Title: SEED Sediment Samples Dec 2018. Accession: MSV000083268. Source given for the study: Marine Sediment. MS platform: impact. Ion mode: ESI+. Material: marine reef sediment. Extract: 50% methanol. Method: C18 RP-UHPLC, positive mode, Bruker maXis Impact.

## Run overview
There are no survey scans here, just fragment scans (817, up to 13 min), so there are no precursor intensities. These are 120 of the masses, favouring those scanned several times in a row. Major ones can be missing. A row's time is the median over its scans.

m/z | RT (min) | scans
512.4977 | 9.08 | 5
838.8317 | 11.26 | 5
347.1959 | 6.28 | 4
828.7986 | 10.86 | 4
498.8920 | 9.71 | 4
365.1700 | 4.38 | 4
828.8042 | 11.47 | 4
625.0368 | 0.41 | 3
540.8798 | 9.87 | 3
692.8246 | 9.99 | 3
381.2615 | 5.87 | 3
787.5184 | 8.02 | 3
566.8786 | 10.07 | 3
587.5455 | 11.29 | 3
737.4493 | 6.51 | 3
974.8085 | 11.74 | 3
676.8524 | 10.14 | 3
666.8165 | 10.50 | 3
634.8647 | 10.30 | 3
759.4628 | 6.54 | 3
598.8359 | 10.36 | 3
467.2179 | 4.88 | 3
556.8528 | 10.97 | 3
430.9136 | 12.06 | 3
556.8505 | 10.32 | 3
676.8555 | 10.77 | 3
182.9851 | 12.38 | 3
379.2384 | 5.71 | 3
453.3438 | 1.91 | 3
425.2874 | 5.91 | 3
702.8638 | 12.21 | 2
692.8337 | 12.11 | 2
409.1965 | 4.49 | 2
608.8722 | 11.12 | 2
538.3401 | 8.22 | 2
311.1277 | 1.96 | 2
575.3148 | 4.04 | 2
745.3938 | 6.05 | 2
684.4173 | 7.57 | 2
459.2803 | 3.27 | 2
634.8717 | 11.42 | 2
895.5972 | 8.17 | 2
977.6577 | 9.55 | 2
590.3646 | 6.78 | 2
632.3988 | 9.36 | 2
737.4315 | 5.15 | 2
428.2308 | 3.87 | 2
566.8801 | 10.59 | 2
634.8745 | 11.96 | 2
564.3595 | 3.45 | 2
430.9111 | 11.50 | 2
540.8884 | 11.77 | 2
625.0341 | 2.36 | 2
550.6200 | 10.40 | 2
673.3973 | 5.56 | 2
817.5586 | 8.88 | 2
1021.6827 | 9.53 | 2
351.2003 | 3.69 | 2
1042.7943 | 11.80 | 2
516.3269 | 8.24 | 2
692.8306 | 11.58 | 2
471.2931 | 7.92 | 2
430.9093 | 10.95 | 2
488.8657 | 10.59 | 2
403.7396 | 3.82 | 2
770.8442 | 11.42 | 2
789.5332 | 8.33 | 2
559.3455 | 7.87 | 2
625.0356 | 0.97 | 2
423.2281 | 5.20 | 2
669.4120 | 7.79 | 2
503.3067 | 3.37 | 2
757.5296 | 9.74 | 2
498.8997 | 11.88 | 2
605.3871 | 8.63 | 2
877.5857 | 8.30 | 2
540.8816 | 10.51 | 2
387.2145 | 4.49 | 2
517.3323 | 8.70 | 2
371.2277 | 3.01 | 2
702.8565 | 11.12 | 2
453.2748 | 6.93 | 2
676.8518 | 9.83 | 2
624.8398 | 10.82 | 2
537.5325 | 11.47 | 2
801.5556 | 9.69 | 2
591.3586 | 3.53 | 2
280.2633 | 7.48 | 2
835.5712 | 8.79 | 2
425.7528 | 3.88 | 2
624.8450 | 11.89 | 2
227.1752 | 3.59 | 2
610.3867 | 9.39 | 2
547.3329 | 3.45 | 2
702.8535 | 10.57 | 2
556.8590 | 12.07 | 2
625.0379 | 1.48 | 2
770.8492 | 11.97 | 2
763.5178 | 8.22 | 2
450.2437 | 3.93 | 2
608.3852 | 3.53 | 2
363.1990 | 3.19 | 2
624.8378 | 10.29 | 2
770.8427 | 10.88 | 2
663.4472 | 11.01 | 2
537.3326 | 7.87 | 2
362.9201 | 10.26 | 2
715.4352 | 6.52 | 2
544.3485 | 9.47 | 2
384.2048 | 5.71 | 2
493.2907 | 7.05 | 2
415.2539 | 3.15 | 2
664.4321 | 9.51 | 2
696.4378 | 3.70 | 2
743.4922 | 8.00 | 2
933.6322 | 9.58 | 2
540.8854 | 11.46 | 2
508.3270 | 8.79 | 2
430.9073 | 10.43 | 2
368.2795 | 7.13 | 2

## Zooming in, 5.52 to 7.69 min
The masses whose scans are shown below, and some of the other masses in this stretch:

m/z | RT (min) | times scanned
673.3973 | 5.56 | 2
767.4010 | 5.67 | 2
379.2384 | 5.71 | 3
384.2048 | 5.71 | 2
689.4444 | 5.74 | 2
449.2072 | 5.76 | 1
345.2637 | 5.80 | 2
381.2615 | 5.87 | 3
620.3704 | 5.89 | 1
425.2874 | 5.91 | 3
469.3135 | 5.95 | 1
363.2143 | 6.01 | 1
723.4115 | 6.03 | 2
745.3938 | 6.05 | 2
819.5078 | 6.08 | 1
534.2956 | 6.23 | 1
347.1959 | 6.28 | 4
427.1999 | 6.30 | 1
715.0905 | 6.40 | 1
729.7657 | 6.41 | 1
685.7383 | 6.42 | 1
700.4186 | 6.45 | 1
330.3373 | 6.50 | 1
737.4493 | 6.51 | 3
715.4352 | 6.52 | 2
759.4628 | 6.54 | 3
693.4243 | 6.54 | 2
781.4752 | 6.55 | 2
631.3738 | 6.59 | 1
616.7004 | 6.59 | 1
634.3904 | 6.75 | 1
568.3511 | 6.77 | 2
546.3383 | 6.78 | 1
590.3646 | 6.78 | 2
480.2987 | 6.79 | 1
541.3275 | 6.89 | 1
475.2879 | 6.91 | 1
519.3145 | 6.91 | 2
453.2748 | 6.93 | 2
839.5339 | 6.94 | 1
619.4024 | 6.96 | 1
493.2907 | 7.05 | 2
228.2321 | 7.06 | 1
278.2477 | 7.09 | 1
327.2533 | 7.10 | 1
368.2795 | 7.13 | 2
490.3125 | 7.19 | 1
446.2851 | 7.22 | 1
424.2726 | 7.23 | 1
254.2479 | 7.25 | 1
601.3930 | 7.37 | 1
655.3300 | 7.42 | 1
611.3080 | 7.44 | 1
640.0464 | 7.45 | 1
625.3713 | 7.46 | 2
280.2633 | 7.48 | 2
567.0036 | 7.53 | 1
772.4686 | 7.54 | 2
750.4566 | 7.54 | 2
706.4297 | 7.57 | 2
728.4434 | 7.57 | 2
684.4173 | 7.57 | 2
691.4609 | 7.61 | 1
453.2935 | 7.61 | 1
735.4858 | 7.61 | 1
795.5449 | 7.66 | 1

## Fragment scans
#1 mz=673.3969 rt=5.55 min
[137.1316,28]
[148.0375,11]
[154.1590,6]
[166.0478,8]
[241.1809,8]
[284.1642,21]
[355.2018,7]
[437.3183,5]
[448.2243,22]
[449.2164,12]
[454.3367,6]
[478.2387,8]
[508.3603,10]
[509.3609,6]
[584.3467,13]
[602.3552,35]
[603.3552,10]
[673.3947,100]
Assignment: Best ion formula, uncertain: C39H53N4O6+. Estimated probability 0.64.
Fragment ions: 137.1316 C10H17+; 148.0375 C6H4N4O+•; 154.1590 C10H20N+; 166.0478 C6H6N4O2+•; 241.1809 C17H23N+•; 284.1642 C18H22NO2+; 355.2018 C21H27N2O3+; 437.3183 C33H41+; 448.2243 C28H32O5+•; 449.2164 C25H29N4O4+; 584.3467 C36H46N3O4+ loss of C3H7NO2; 602.3552 C36H48N3O5+ loss of C3H5NO; 603.3552 C37H49NO6+•; 673.3947 precursor

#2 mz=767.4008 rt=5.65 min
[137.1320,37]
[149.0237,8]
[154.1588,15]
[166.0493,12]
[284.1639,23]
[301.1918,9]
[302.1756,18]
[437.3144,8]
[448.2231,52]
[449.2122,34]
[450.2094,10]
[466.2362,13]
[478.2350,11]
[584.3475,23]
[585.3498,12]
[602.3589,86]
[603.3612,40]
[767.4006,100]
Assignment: C44H55N4O8+; most likely C44H54N4O8 as [M+H]+. No structure assigned. Estimated probability 0.80.
Fragment ions: 137.1320 C10H17+; 149.0237 C8H5O3+; 154.1588 C10H20N+; 166.0493 C8H8NO3+; 284.1639 C18H22NO2+; 302.1756 C21H22N2+•; 437.3144 C28H41N2O2+; 466.2362 C31H32NO3+; 478.2350 C32H32NO3+; 584.3475 C36H46N3O4+ loss of C8H9NO4; 585.3498 C33H49N2O7+ loss of C11H6N2O; 767.4006 precursor

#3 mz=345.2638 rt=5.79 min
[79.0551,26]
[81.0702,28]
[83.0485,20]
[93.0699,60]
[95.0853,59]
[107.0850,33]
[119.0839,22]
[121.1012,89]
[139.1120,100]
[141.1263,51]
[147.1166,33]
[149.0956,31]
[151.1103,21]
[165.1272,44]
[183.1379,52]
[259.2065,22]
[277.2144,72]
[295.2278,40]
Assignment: Tentatively the lipid FA 18:1;O3 methyl ester (C19H36O5, [M+H]+). Estimated probability 0.52.
Fragment ions: 81.0702 C6H9+; 83.0485 C5H7O+; 93.0699 C7H9+; 95.0853 C7H11+; 107.0850 C8H11+; 121.1012 C9H13+; 139.1120 C9H15O+; 141.1263 C9H17O+; 147.1166 C11H15+; 149.0956 C10H13O+; 151.1103 C10H15O+; 165.1272 C11H17O+; 183.1379 C11H19O2+ loss of C8H18O3; 277.2144 C18H29O2+

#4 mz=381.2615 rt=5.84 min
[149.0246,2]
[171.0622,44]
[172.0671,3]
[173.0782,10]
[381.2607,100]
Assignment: Best ion formula, uncertain: C20H38NaO5+. Estimated probability 0.67.
Fragment ions: 171.0622 C6H12NaO4+; 173.0782 C6H14NaO4+; 381.2607 precursor

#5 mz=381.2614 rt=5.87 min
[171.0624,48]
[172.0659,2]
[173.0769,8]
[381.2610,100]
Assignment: Best ion formula, uncertain: C20H38NaO5+. Estimated probability 0.67.
Fragment ions: 171.0624 C6H12NaO4+; 173.0769 C6H14NaO4+; 381.2610 precursor

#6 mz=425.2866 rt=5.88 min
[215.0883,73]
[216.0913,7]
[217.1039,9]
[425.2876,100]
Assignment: C22H42NaO6+; most likely C22H42O6 as [M+Na]+. No structure assigned. Estimated probability 0.75.
Fragment ions: 215.0883 C8H16NaO5+; 217.1039 C8H18NaO5+; 425.2876 precursor

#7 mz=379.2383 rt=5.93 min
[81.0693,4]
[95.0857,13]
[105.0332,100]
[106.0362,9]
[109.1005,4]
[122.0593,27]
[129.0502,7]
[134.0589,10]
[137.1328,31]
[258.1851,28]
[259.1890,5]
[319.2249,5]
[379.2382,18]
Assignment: Tentatively N-[(5-benzamido-1,3,3-trimethylcyclohexyl)methyl]benzamide, CC1(C)CC(NC(=O)c2ccccc2)CC(C)(CNC(=O)c2ccccc2)C1 (C24H30N2O2, [M+H]+). Estimated probability 0.64. Likely class: Benzene and substituted derivatives.
Fragment ions: 81.0693 C6H9+; 95.0857 C7H11+; 105.0332 C7H5O+; 109.1005 C8H13+; 122.0593 C7H8NO+; 134.0589 C8H8NO+; 137.1328 C10H17+; 258.1851 C17H24NO+ loss of C7H7NO; 379.2382 precursor
Ranked candidates for C24H30N2O2 [M+H]+: N-[(5-benzamido-1,3,3-trimethylcyclohexyl)methyl]benzamide, CC1(C)CC(NC(=O)c2ccccc2)CC(C)(CNC(=O)c2ccccc2)C1 (0.64); N-[4-(2-benzamidopropan-2-yl)-1-methylcyclohexyl]benzamide, CC1(NC(=O)c2ccccc2)CCC(C(C)(C)NC(=O)c2ccccc2)CC1 (0.04); other (0.32)

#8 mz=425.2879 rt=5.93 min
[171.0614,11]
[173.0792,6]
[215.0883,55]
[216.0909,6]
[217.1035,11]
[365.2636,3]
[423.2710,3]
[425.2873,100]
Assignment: C22H42NaO6+; most likely C22H42O6 as [M+Na]+. No structure assigned. Estimated probability 0.76.
Fragment ions: 171.0614 C6H12NaO4+; 215.0883 C8H16NaO5+; 217.1035 C8H18NaO5+; 365.2636 C20H38NaO4+ loss of C2H4O2; 425.2873 precursor

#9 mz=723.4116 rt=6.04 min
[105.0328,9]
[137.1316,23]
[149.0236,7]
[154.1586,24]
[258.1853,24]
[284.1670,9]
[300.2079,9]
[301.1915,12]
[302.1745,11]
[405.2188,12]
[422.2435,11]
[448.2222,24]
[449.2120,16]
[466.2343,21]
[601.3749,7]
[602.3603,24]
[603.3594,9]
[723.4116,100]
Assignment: C43H55N4O6+; most likely C43H54N4O6 as [M+H]+. No structure assigned. Estimated probability 0.80.
Fragment ions: 105.0328 C7H5O+; 137.1316 C10H17+; 149.0236 C8H5O3+; 154.1586 C10H20N+; 258.1853 C17H24NO+; 300.2079 C20H28O2+•; 302.1745 C18H24NO3+; 448.2222 C26H30N3O4+; 602.3603 C41H48NO3+ loss of C2H7N3O3; 723.4116 precursor

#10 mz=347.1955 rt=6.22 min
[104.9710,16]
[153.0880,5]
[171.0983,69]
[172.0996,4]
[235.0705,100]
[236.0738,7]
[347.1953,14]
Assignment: Best ion formula, uncertain: C15H33NaO5P+. Estimated probability 0.82.
Fragment ions: 104.9710 H3NaO3P+; 153.0880 C7H14NaO2+ loss of C8H19O3P; 235.0705 C7H17NaO5P+ loss of C8H16; 347.1953 precursor

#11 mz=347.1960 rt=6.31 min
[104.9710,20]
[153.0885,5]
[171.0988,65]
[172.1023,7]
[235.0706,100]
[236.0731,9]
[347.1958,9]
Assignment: Best ion formula, uncertain: C15H33NaO5P+. Estimated probability 0.82.
Fragment ions: 104.9710 H3NaO3P+; 153.0885 C7H14NaO2+ loss of C8H19O3P; 235.0706 C7H17NaO5P+ loss of C8H16; 347.1958 precursor

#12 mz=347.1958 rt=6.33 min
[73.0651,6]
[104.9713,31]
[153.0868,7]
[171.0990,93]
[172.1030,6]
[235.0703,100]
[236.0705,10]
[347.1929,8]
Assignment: Best ion formula, uncertain: C15H33NaO5P+. Estimated probability 0.82.
Fragment ions: 73.0651 C4H9O+; 104.9713 H3NaO3P+; 235.0703 C7H17NaO5P+ loss of C8H16; 347.1929 precursor

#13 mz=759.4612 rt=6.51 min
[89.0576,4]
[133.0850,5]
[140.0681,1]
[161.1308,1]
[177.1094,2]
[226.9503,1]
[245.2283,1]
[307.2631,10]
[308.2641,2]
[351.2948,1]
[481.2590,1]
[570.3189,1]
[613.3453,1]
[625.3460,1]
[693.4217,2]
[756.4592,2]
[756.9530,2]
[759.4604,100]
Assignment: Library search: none. Formula: undetermined.

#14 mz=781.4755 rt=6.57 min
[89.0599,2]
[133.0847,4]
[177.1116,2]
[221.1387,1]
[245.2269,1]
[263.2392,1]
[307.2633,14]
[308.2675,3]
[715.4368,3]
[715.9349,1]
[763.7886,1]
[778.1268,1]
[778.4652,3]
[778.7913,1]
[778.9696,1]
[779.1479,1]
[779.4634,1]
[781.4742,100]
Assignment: Best ion formula, uncertain: C42H69O13+. This scan alone may not settle the call.

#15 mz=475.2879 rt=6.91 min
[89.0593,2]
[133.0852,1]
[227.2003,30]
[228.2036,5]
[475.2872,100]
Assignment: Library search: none. Tentative formulas, best first: C28H43O4S+ 0.52. If right, neutral C28H42O4S, [M+H]+. Fragments with one fitting formula: 89.0593 C4H9O2+.

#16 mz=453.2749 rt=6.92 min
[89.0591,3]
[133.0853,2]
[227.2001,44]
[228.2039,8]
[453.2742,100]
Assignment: Tentatively Repaglinide, CCOc1cc(CC(=O)NC(CC(C)C)c2ccccc2N2CCCCC2)ccc1C(=O)O (C27H36N2O4, [M+H]+). This scan alone may not settle the call. Estimated probability 0.56.
Fragment ions: 227.2001 C14H27O2+; 453.2742 precursor
Ranked candidates for C27H36N2O4 [M+H]+: Repaglinide, CCOc1cc(CC(=O)NC(CC(C)C)c2ccccc2N2CCCCC2)ccc1C(=O)O (0.56); other (0.44)

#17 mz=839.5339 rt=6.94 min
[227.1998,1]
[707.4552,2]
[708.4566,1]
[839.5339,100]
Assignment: [M+Na]+ of C40H80O16; a weak lead is CCCCCCCCCCCC(=O)OCCOCCOCCOCCOCCOCCOCCOCCOCCOCCOCCOCCOCCOCCO or something close to it. Estimated probability 0.54.
Fragment ions: 227.1998 C14H27O2+; 707.4552 C34H68NaO13+ loss of C6H12O3; 839.5339 precursor

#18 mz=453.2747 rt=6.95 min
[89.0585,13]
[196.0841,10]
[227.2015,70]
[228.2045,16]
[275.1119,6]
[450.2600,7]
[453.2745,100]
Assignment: Best ion formula, uncertain: C27H37N2O4+. This scan alone may not settle the call.

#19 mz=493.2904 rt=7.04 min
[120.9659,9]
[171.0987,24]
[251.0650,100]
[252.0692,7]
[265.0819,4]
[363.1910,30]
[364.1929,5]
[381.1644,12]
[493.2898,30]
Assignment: C22H47NaO8P+; most likely C22H47O8P as [M+Na]+. No structure assigned. Estimated probability 0.82.
Fragment ions: 171.0987 C7H16NaO3+; 251.0650 C7H17NaO6P+; 381.1644 C14H31NaO8P+ loss of C8H16; 493.2898 precursor

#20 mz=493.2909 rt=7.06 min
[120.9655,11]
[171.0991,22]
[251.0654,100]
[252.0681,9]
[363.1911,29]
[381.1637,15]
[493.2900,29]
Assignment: C22H47NaO8P+; most likely C22H47O8P as [M+Na]+. No structure assigned. Estimated probability 0.82.
Fragment ions: 171.0991 C7H16NaO3+; 251.0654 C7H17NaO6P+; 381.1637 C14H31NaO8P+ loss of C8H16; 493.2900 precursor

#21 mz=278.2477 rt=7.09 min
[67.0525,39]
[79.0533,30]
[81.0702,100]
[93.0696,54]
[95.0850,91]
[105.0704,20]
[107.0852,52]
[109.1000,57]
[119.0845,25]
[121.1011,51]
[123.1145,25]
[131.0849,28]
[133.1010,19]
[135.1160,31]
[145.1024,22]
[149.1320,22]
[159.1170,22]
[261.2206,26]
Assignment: Likely the lipid FA 18:3 amide (C18H31NO, [M+H]+). Estimated probability 0.72.
Fragment ions: 79.0533 C6H7+ loss of C12H25NO; 81.0702 C6H9+ loss of C12H23NO; 93.0696 C7H9+ loss of C11H23NO; 95.0850 C7H11+ loss of C11H21NO; 105.0704 C8H9+ loss of C10H23NO; 107.0852 C8H11+ loss of C10H21NO; 109.1000 C8H13+ loss of C10H19NO; 119.0845 C9H11+ loss of C9H21NO; 121.1011 C9H13+ loss of C9H19NO; 131.0849 C10H11+; 133.1010 C10H13+ loss of C8H19NO; 135.1160 C10H15+ loss of C8H17NO; 149.1320 C11H17+ loss of C7H15NO; 261.2206 C18H29O+ loss of NH3

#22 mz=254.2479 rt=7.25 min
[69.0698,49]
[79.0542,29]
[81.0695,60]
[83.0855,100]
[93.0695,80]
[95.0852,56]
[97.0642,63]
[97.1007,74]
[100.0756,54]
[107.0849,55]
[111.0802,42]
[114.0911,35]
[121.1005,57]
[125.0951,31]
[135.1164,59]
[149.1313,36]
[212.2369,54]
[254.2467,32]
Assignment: C16H32NO+; most likely C16H31NO as [M+H]+. No structure assigned. Estimated probability 0.82. Likely class: Fatty Acyls.
Fragment ions: 69.0698 C5H9+ loss of C11H23NO; 79.0542 C6H7+; 81.0695 C6H9+ loss of C10H23NO; 83.0855 C6H11+ loss of C10H21NO; 93.0695 C7H9+; 95.0852 C7H11+ loss of C9H21NO; 97.0642 C6H9O+ loss of C10H23N; 97.1007 C7H13+ loss of C9H19NO; 100.0756 C5H10NO+ loss of C11H22; 107.0849 C8H11+; 111.0802 C7H11O+ loss of C9H21N; 114.0911 C6H12NO+ loss of C10H20; 121.1005 C9H13+; 125.0951 C8H13O+ loss of C8H19N; 135.1164 C10H15+; 212.2369 C14H30N+ loss of C2H2O; 254.2467 precursor

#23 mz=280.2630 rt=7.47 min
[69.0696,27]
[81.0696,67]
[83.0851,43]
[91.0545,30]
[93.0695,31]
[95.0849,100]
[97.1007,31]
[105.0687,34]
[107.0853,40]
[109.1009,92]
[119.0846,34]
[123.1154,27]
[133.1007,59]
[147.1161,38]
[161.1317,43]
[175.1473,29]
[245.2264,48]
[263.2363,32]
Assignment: Tentatively the lipid FA 18:2 amide (C18H33NO, [M+H]+). Estimated probability 0.56.
Fragment ions: 69.0696 C5H9+; 81.0696 C6H9+ loss of C12H25NO; 83.0851 C6H11+ loss of C12H23NO; 91.0545 C7H7+; 93.0695 C7H9+ loss of C11H25NO; 95.0849 C7H11+ loss of C11H23NO; 97.1007 C7H13+ loss of C11H21NO; 105.0687 C8H9+; 107.0853 C8H11+ loss of C10H23NO; 109.1009 C8H13+ loss of C10H21NO; 119.0846 C9H11+; 133.1007 C10H13+; 147.1161 C11H15+; 245.2264 C18H29+ loss of H2O + NH3; 263.2363 C18H31O+ loss of NH3

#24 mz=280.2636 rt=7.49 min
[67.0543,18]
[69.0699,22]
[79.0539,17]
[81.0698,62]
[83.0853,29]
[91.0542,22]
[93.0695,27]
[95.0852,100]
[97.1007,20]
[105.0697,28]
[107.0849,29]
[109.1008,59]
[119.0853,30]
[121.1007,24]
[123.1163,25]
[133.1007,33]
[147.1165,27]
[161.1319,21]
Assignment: Tentatively the lipid FA 18:2 amide (C18H33NO, [M+H]+). Estimated probability 0.56.
Fragment ions: 67.0543 C5H7+; 69.0699 C5H9+; 79.0539 C6H7+; 81.0698 C6H9+ loss of C12H25NO; 83.0853 C6H11+ loss of C12H23NO; 91.0542 C7H7+; 93.0695 C7H9+ loss of C11H25NO; 95.0852 C7H11+ loss of C11H23NO; 97.1007 C7H13+ loss of C11H21NO; 105.0697 C8H9+; 107.0849 C8H11+ loss of C10H23NO; 109.1008 C8H13+ loss of C10H21NO; 119.0853 C9H11+; 121.1007 C9H13+ loss of C9H21NO; 123.1163 C9H15+ loss of C9H19NO; 133.1007 C10H13+; 147.1165 C11H15+

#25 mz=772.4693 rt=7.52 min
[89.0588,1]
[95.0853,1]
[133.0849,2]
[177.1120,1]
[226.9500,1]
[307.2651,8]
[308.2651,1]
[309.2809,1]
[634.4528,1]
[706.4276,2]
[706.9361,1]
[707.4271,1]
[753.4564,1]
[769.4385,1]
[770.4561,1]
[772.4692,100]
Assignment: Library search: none. Formula: undetermined. Fragments with one fitting formula: 95.0853 C7H11+, 89.0588 C4H9O2+.

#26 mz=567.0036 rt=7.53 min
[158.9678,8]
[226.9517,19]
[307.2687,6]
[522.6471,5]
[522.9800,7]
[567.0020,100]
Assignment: Likely inorganic or metal-containing ion. Estimated probability 0.65.

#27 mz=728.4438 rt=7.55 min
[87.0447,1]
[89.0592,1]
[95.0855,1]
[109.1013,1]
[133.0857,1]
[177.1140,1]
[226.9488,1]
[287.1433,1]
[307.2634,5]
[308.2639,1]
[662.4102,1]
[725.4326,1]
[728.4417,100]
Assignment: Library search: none. Formula: undetermined. Fragments with one fitting formula: 133.0857 C6H13O3+, 109.1013 C8H13+, 95.0855 C7H11+, 89.0592 C4H9O2+.

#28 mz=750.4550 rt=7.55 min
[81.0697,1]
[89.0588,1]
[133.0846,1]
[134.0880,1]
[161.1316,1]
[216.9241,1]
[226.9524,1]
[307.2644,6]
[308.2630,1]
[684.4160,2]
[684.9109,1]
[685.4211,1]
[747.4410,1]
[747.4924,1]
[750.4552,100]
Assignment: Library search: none. Formula: undetermined. Fragments with one fitting formula: 161.1316 C12H17+, 89.0588 C4H9O2+, 81.0697 C6H9+.

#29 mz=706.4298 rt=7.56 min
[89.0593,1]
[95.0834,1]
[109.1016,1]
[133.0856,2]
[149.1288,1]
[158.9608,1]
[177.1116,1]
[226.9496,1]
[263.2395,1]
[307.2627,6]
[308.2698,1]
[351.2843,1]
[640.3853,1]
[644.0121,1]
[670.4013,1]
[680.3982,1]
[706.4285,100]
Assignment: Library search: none. Formula: undetermined. Fragments with one fitting formula: 133.0856 C6H13O3+, 89.0593 C4H9O2+.

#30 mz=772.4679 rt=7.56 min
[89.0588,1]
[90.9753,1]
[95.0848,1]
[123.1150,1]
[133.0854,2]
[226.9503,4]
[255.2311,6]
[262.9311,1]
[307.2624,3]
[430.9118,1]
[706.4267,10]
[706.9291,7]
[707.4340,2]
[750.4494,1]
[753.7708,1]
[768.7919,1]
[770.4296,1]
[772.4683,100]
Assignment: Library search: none. Formula: undetermined. Fragments with one fitting formula: 133.0854 C6H13O3+, 95.0848 C7H11+, 89.0588 C4H9O2+.

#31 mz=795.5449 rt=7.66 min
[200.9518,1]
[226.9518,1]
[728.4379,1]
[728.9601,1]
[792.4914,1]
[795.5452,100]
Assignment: Best ion formula, uncertain: C39H80NaO14+. This ion alone may not settle the call.

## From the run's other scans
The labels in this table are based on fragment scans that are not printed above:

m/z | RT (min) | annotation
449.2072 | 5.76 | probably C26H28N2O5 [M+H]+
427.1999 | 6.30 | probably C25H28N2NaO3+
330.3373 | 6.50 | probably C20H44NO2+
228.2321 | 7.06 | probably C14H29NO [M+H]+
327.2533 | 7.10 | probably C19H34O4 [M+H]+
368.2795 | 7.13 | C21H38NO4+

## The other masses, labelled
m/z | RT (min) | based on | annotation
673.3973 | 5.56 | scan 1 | tentatively C39H53N4O6+
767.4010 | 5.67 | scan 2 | probably C44H54N4O8 [M+H]+
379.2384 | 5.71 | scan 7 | tentatively N-[(5-benzamido-1,3,3-trimethylcyclohexyl)methyl]benzamide, C24H30N2O2 [M+H]+, usually a lab contaminant
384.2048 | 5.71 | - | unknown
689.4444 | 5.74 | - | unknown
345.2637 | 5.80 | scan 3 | tentatively FA 18:1;O3 methyl ester, C19H36O5 [M+H]+
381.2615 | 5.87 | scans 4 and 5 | tentatively C20H38NaO5+
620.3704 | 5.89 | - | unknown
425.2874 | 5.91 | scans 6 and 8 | probably C22H42O6 [M+Na]+
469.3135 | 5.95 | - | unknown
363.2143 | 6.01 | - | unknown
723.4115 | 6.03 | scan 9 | probably C43H54N4O6 [M+H]+
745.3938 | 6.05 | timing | probably [M+Na]+ of the molecule that gives 723.4115 (C43H54N4O6)
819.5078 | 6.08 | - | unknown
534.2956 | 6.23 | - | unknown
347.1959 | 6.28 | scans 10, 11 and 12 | tentatively C15H33NaO5P+
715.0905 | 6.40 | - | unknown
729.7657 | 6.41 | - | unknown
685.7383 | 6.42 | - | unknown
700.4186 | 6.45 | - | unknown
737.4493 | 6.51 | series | probably a PEG-type polymer or detergent, in a series 44.026 Da apart in neutral mass
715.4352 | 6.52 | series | probably a PEG-type polymer or detergent, in a series 44.026 Da apart in neutral mass
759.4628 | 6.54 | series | probably a PEG-type polymer or detergent, in a series 44.026 Da apart in neutral mass
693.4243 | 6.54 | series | probably a PEG-type polymer or detergent, in a series 44.026 Da apart in neutral mass
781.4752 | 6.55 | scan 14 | tentatively C42H69O13+, in a PEG-type series, so probably a contaminant
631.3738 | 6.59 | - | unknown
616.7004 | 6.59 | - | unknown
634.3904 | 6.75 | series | probably a PEG-type polymer or detergent, in a series 44.026 Da apart in neutral mass
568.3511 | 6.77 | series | probably a PEG-type polymer or detergent, in a series 44.026 Da apart in neutral mass
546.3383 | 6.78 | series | probably a PEG-type polymer or detergent, in a series 44.026 Da apart in neutral mass
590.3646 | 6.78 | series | probably a PEG-type polymer or detergent, in a series 44.026 Da apart in neutral mass
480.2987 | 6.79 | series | probably a PEG-type polymer or detergent, in a series 44.026 Da apart in neutral mass
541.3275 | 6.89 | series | probably a PEG-type polymer or detergent, in a series 44.026 Da apart in neutral mass
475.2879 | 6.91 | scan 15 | unknown
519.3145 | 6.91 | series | probably a PEG-type polymer or detergent, in a series 44.026 Da apart in neutral mass
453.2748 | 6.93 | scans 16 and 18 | tentatively Repaglinide, C27H36N2O4 [M+H]+
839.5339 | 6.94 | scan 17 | tentatively CCCCCCCCCCCC(=O)OCCOCCOCCOCCOCCOCCOCCOCCOCCOCCOCCOCCOCCOCCO or an isomer, C40H80O16 [M+Na]+, usually a lab contaminant
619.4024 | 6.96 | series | probably a PEG-type polymer or detergent, in a series 44.026 Da apart in neutral mass
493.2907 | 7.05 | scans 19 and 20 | probably C22H47O8P [M+Na]+
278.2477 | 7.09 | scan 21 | likely FA 18:3 amide, C18H31NO [M+H]+
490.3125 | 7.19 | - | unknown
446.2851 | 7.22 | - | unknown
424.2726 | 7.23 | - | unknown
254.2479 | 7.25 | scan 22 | probably C16H31NO [M+H]+
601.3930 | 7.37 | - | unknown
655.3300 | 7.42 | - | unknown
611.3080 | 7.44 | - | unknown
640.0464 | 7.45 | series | probably a PEG-type polymer or detergent, in a series 44.026 Da apart in neutral mass
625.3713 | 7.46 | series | probably a PEG-type polymer or detergent, in a series 44.026 Da apart in neutral mass
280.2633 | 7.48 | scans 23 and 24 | tentatively FA 18:2 amide, C18H33NO [M+H]+
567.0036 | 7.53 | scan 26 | probably an inorganic or metal-containing ion
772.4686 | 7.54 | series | probably a PEG-type polymer or detergent, in a series 44.026 Da apart in neutral mass
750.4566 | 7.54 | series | probably a PEG-type polymer or detergent, in a series 44.026 Da apart in neutral mass
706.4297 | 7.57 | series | probably a PEG-type polymer or detergent, in a series 44.026 Da apart in neutral mass
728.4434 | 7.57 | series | probably a PEG-type polymer or detergent, in a series 44.026 Da apart in neutral mass
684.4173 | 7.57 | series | probably a PEG-type polymer or detergent, in a series 44.026 Da apart in neutral mass
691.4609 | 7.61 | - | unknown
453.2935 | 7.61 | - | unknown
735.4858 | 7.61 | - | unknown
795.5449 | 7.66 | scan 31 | tentatively C39H80NaO14+

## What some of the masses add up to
- At 6.03 min, 2 masses probably come from one molecule, C43H54N4O6: 723.4115 [M+H]+ and 745.3938 [M+Na]+.